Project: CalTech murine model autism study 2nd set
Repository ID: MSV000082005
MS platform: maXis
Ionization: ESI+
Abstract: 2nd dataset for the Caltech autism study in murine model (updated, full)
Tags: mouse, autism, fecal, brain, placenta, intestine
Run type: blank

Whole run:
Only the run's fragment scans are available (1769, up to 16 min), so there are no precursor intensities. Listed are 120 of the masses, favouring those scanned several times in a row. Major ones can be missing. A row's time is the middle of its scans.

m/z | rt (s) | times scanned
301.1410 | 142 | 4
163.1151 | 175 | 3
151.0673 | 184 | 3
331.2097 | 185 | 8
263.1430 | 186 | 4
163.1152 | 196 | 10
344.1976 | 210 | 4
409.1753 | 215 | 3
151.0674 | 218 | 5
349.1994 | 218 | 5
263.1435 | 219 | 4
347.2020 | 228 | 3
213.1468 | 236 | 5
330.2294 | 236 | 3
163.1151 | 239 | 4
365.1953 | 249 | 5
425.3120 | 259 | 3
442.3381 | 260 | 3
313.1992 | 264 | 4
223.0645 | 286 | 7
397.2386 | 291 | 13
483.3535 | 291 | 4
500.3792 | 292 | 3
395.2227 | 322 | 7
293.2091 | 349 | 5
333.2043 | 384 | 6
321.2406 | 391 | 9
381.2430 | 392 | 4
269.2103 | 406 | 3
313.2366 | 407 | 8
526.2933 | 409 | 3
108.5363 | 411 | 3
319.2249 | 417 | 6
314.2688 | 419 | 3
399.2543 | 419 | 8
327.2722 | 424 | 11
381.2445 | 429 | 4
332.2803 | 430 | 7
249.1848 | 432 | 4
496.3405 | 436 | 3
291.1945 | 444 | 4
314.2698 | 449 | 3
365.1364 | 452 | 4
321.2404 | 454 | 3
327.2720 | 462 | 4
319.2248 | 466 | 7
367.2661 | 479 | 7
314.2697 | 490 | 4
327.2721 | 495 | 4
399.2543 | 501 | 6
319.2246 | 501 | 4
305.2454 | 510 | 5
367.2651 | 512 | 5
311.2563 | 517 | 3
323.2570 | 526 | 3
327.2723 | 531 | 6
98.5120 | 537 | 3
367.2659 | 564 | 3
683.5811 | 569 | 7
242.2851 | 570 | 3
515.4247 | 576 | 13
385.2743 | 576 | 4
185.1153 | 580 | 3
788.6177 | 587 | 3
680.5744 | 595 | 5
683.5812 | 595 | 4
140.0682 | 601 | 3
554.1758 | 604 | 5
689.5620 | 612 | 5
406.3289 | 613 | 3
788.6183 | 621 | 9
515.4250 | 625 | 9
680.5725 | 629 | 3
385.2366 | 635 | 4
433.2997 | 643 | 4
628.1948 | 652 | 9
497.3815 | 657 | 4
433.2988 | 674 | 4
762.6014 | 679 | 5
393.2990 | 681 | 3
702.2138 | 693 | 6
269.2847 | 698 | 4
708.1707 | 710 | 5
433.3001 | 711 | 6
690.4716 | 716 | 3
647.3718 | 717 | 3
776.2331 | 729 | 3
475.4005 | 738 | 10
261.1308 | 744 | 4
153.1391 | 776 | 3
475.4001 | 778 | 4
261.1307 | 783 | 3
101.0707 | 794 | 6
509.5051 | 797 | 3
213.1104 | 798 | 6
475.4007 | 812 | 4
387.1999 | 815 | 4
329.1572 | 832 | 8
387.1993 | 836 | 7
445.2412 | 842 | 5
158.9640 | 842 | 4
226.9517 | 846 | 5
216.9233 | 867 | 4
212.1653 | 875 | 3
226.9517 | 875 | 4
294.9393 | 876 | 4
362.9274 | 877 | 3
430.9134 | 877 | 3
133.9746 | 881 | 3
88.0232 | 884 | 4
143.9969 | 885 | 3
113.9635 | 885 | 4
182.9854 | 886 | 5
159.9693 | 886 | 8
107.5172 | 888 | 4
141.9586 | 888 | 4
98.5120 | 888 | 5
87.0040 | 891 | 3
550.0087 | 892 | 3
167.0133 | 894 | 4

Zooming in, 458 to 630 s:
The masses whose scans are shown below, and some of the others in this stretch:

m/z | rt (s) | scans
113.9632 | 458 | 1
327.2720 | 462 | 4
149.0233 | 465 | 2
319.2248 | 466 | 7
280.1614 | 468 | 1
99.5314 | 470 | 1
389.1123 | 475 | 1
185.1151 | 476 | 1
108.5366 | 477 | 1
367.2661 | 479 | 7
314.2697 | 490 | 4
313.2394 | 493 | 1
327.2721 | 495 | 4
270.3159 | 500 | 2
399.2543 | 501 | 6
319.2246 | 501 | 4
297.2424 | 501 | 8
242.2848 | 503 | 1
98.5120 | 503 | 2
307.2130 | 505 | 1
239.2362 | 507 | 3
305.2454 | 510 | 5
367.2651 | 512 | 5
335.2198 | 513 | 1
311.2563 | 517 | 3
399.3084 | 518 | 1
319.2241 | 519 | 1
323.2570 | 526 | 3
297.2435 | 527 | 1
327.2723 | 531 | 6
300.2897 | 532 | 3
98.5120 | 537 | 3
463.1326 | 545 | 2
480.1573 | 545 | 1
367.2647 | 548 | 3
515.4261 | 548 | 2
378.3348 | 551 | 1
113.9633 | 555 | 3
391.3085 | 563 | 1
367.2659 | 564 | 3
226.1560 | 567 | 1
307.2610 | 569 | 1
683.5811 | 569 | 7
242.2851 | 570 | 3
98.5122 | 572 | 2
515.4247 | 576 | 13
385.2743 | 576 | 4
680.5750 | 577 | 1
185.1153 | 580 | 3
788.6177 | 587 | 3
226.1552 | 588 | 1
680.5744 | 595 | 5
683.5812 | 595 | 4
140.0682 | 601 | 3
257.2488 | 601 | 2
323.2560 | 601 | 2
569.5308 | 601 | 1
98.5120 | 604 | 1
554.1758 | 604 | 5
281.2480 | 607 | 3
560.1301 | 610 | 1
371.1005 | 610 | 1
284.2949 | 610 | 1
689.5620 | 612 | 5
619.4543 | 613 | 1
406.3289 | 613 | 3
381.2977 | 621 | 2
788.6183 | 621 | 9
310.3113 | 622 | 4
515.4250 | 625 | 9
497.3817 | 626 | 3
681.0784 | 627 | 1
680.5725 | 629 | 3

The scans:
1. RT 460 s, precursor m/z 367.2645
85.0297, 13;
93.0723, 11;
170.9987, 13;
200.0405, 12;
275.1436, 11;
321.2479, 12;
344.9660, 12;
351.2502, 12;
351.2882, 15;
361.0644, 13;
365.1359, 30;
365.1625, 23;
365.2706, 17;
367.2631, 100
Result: Fragments with one fitting formula: 85.0297 C4H5O2+.

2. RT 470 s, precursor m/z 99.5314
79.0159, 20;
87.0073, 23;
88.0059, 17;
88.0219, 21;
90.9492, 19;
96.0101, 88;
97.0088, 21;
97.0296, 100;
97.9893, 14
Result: No annotation.

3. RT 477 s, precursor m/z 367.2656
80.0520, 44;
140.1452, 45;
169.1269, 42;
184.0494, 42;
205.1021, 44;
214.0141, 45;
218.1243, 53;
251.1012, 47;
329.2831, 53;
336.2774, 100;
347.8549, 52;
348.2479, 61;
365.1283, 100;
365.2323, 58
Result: Unknown.

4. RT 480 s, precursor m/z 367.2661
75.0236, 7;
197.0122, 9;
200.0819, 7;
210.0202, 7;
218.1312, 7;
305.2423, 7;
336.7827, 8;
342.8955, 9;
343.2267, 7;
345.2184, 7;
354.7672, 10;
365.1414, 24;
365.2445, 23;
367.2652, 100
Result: No confident match or formula.

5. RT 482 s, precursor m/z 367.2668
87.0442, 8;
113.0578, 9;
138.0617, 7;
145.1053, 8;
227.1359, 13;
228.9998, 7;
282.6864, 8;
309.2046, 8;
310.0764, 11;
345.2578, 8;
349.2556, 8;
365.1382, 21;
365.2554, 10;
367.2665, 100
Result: Losses from the precursor: H2O to 349.2556. Fragments with one fitting formula: 87.0442 C4H7O2+.

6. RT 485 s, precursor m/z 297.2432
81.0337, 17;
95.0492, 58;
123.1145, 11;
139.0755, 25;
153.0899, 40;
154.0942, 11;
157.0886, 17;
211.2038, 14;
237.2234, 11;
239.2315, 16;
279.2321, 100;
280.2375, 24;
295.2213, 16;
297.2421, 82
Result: Composition C18H33O3+; not identified further. Estimated probability 0.97.
Annotated peaks:
81.0337 C5H5O+
95.0492 C6H7O+
139.0755 C8H11O2+
237.2234 C16H29O+
279.2321 C18H31O2+
297.2421 C18H33O3+ (precursor)

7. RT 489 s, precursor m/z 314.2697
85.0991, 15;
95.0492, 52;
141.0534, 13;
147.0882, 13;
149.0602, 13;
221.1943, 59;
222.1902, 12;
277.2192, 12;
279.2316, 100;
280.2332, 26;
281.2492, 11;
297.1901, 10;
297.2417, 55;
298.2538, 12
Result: Composition C18H36NO3+; not identified further. Estimated probability 0.97.
Possible structures for C18H32O3 [M+NH4]+ (probability):
29% 3-oxo-2-pentyl-cyclopentaneoctanoic acid, CCCCCC1C(=O)CCC1CCCCCCCC(=O)O
8% Rhizobialide, CCCCCCC(=O)CCCCCCCC1CCC(=O)O1
63% not listed
Annotated peaks:
95.0492 C6H7O+
279.2316 C18H31O2+
297.2417 C18H33O3+

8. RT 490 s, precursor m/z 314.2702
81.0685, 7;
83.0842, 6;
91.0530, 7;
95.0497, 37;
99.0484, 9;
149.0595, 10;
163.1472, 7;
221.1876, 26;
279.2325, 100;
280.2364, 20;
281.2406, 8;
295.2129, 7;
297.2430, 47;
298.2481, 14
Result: Composition C18H36NO3+; not identified further. Estimated probability 0.97.
Possible structures for C18H32O3 [M+NH4]+ (probability):
15% 3-oxo-2-pentyl-cyclopentaneoctanoic acid, CCCCCC1C(=O)CCC1CCCCCCCC(=O)O
3% Rhizobialide, CCCCCCC(=O)CCCCCCCC1CCC(=O)O1
82% not listed
Annotated peaks:
95.0497 C6H7O+
163.1472 C12H19+
279.2325 C18H31O2+
297.2430 C18H33O3+

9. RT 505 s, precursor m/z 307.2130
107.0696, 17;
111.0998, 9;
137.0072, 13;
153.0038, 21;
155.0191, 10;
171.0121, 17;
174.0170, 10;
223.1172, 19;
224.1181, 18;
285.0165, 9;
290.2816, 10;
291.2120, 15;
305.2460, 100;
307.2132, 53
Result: Fragments with one fitting formula: 107.0696 C4H11O3+.

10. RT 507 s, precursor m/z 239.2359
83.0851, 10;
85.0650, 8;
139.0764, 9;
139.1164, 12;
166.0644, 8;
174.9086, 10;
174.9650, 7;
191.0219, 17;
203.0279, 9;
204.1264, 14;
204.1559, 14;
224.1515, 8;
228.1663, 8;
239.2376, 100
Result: Fragments with one fitting formula: 83.0851 C6H11+.

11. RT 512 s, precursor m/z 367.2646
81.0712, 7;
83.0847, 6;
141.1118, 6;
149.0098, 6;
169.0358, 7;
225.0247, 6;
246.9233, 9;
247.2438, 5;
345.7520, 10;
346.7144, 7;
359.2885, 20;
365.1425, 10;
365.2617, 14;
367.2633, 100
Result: Fragments with one fitting formula: 83.0847 C6H11+, 81.0712 C6H9+.

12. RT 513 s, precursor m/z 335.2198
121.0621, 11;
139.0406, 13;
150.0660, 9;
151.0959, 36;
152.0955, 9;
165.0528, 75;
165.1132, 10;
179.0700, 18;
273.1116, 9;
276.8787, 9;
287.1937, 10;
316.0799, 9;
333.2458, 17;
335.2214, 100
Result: Tentative composition C18H32NaO4+. Estimated probability 0.51.
Annotated peaks:
121.0621 C6H10NaO+
151.0959 C6H15O4+
165.0528 C7H10NaO3+
165.1132 C7H17O4+
335.2214 C18H32NaO4+ (precursor)

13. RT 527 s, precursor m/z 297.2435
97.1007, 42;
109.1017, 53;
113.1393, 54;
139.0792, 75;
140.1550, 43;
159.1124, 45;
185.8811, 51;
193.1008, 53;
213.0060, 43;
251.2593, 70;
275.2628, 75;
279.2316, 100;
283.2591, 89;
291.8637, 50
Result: Losses from the precursor: H2O to 279.2316. Fragments with one fitting formula: 109.1017 C8H13+, 97.1007 C7H13+.

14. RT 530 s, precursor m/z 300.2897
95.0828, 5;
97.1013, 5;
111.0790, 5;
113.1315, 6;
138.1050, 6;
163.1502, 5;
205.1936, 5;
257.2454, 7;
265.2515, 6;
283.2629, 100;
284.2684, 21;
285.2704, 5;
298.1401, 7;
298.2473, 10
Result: Composition C18H38NO2+; not identified further. Estimated probability 0.98.
Annotated peaks:
97.1013 C7H13+
113.1315 C8H17+
265.2515 C18H33O+
283.2629 C18H35O2+

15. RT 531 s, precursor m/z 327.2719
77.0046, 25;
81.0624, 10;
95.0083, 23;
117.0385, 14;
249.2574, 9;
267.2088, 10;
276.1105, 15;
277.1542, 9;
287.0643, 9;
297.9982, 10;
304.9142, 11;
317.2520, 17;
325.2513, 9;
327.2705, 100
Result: Unknown.

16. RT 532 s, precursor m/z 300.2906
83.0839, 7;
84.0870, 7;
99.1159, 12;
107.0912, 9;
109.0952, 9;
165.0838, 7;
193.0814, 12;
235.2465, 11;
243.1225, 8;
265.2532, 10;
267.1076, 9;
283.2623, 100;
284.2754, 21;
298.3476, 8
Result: Composition C18H38NO2+; not identified further. Estimated probability 1.00.
Annotated peaks:
99.1159 C7H15+
265.2532 C18H33O+
283.2623 C18H35O2+

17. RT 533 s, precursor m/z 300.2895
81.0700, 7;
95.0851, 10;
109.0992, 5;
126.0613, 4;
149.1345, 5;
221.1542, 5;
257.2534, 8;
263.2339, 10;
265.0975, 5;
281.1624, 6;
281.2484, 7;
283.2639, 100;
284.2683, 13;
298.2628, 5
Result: Composition C18H38NO2+; not identified further. Estimated probability 0.99.
Annotated peaks:
81.0700 C6H9+
95.0851 C7H11+
283.2639 C18H35O2+

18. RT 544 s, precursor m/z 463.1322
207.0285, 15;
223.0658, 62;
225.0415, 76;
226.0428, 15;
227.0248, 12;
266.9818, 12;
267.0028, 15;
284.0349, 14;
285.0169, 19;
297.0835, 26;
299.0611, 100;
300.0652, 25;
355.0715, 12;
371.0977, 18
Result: Reads as siloxane background ion. Estimated probability 0.92.

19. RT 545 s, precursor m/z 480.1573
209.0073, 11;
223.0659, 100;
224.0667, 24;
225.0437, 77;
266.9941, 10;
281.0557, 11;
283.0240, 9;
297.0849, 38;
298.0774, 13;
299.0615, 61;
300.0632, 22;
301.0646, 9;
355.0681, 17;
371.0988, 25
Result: Reads as siloxane background ion. Estimated probability 0.80.

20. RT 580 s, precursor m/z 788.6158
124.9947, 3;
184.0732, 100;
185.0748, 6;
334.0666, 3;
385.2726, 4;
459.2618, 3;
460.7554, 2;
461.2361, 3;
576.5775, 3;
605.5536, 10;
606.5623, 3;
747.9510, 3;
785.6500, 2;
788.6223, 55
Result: [M+H]+ of PC 36:1, C44H86NO8P (rule-based lipid annotation).
Annotated peaks:
184.0732 C5H15NO4P+
605.5536 C39H73O4+
788.6223 C44H87NO8P+ (precursor)

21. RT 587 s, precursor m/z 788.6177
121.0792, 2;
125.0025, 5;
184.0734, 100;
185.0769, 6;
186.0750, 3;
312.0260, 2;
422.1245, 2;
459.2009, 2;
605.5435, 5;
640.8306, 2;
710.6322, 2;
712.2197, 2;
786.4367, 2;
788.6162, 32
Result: [M+H]+ of PC 36:1, C44H86NO8P (rule-based lipid annotation).
Annotated peaks:
184.0734 C5H15NO4P+
788.6162 C44H87NO8P+ (precursor)

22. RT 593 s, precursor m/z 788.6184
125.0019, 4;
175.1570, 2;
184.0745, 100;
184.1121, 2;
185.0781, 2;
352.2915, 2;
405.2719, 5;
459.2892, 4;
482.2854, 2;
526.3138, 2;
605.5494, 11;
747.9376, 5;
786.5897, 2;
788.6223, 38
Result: Level 3: PC 36:1 | C44H86NO8P | [M+H]+.
Annotated peaks:
184.0745 C5H15NO4P+
605.5494 C39H73O4+
788.6223 C44H87NO8P+ (precursor)

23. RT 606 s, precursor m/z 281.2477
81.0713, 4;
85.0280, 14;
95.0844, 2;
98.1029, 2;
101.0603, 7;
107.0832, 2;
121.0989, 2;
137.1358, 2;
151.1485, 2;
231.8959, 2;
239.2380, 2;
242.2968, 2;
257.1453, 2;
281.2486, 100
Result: Composition C18H33O2+; not identified further. Estimated probability 0.97.
Annotated peaks:
81.0713 C6H9+
85.0280 C4H5O2+
101.0603 C5H9O2+
151.1485 C11H19+
239.2380 C16H31O+
281.2486 C18H33O2+ (precursor)

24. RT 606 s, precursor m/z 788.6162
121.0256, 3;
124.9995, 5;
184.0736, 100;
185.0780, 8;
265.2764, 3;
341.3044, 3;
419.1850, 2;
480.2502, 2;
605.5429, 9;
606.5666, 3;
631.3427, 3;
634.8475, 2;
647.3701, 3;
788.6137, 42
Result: PC 36:1, C44H86NO8P, [M+H]+; phosphatidylcholine by its class-specific fragments.
Annotated peaks:
124.9995 C2H6O4P+
184.0736 C5H15NO4P+
788.6137 C44H87NO8P+ (precursor)

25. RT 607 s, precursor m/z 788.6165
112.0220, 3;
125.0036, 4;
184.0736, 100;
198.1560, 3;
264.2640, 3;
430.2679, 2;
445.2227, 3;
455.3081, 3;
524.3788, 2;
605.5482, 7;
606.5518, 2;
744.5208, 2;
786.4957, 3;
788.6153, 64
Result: phosphatidylcholine; PC 36:1; C44H86NO8P; [M+H]+.
Annotated peaks:
184.0736 C5H15NO4P+
605.5482 C39H73O4+
788.6153 C44H87NO8P+ (precursor)

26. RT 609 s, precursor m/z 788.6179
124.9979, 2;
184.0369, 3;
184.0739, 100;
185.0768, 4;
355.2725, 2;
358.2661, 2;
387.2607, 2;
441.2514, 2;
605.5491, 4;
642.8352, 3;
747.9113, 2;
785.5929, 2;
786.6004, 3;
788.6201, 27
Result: PC 36:1, C44H86NO8P, [M+H]+; phosphatidylcholine by its class-specific fragments.
Annotated peaks:
184.0739 C5H15NO4P+
788.6201 C44H87NO8P+ (precursor)

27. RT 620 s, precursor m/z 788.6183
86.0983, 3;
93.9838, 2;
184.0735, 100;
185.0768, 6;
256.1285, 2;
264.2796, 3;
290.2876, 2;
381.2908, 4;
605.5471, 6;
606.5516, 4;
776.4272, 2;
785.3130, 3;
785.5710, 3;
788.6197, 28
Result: [M+H]+ of PC 36:1, C44H86NO8P (rule-based lipid annotation).
Annotated peaks:
184.0735 C5H15NO4P+
788.6197 C44H87NO8P+ (precursor)

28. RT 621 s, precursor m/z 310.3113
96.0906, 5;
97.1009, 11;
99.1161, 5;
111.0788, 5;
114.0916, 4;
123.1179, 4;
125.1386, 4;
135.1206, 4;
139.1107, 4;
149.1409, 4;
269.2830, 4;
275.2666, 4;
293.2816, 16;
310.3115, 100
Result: Tentative composition C20H40NO+.

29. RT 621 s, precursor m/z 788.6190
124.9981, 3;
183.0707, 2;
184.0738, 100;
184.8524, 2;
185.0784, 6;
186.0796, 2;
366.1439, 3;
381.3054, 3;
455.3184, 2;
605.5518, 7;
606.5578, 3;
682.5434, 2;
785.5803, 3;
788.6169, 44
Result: [M+H]+ of PC 36:1, C44H86NO8P (rule-based lipid annotation).
Annotated peaks:
184.0738 C5H15NO4P+
605.5518 C39H73O4+
788.6169 C44H87NO8P+ (precursor)

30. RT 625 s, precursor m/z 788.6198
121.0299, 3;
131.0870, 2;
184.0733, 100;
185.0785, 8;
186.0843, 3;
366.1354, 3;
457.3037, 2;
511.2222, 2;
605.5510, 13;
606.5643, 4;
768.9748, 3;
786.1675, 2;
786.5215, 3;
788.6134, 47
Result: Fragments are those of a phosphatidylcholine. Mass fits PC 36:1, C44H86NO8P, as [M+H]+.
Annotated peaks:
184.0733 C5H15NO4P+
605.5510 C39H73O4+
788.6134 C44H87NO8P+ (precursor)

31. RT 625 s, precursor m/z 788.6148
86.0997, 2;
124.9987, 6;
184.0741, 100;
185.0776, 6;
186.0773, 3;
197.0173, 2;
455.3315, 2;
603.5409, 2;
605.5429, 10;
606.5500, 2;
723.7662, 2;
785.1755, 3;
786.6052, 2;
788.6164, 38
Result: PC 36:1, C44H86NO8P, [M+H]+; phosphatidylcholine by its class-specific fragments.
Annotated peaks:
184.0741 C5H15NO4P+
788.6164 C44H87NO8P+ (precursor)

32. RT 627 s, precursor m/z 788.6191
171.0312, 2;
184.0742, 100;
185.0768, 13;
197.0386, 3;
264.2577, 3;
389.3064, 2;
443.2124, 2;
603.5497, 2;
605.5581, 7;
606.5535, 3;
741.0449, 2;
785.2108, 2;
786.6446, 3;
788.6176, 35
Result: Lipid: PC 36:1 (C44H86NO8P, [M+H]+).
Annotated peaks:
184.0742 C5H15NO4P+
788.6176 C44H87NO8P+ (precursor)

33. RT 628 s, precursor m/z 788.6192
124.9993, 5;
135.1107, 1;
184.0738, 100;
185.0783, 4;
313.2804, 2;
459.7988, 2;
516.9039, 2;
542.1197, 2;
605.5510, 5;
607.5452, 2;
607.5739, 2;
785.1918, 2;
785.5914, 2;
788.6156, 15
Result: Fragments are those of a phosphatidylcholine. Mass fits PC 36:1, C44H86NO8P, as [M+H]+. Only the total of carbons and double bonds is known.
Annotated peaks:
124.9993 C2H6O4P+
184.0738 C5H15NO4P+
605.5510 C39H73O4+
788.6156 C44H87NO8P+ (precursor)

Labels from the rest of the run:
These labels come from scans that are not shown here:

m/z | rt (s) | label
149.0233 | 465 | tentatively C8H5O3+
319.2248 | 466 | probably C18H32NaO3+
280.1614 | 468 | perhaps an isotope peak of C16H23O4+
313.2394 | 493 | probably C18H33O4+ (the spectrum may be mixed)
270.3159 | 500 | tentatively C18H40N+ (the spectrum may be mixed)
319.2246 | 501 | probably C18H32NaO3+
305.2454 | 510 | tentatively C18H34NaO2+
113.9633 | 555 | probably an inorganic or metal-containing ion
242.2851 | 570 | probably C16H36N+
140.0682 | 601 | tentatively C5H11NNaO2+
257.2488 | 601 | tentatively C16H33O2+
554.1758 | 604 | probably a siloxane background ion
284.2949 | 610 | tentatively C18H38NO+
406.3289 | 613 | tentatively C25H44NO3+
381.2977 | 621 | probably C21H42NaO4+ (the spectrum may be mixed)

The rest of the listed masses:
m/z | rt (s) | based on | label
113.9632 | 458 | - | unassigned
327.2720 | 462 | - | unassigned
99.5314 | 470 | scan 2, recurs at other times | unassigned (perhaps background, or a peak's tail)
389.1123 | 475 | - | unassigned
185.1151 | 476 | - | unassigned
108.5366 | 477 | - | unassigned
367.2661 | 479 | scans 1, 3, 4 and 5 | unassigned
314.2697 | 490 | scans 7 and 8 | C18H36NO3+
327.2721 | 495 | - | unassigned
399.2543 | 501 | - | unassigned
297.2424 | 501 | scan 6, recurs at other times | C18H33O3+ (perhaps background, or a peak's tail)
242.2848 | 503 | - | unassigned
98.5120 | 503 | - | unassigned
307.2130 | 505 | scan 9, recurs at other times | unassigned (perhaps background, or a peak's tail)
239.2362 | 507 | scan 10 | unassigned
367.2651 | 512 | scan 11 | unassigned
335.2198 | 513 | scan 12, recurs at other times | tentatively C18H32NaO4+ (perhaps background, or a peak's tail)
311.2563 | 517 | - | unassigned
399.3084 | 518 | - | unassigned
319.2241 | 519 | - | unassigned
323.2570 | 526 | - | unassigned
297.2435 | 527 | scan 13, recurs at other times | unassigned (perhaps background, or a peak's tail)
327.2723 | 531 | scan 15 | unassigned
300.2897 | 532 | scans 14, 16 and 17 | C18H38NO2+
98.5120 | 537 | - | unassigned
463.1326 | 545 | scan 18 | probably a siloxane background ion
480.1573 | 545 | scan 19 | probably a siloxane background ion
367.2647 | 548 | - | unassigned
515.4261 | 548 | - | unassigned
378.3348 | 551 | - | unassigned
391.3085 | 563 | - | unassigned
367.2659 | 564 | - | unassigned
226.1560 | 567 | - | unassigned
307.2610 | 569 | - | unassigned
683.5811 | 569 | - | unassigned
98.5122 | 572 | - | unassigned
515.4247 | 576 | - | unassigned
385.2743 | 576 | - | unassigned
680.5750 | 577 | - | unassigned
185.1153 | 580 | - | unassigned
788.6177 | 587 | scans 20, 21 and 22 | PC 36:1, C44H86NO8P [M+H]+
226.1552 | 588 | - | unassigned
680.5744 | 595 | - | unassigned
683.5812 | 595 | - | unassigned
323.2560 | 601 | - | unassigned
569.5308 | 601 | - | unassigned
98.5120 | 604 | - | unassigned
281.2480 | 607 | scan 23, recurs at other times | C18H33O2+ (perhaps background, or a peak's tail)
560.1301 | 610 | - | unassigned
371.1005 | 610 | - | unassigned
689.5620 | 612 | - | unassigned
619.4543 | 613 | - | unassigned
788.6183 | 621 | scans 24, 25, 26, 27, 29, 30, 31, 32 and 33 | PC 36:1, C44H86NO8P [M+H]+
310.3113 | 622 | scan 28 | tentatively C20H40NO+
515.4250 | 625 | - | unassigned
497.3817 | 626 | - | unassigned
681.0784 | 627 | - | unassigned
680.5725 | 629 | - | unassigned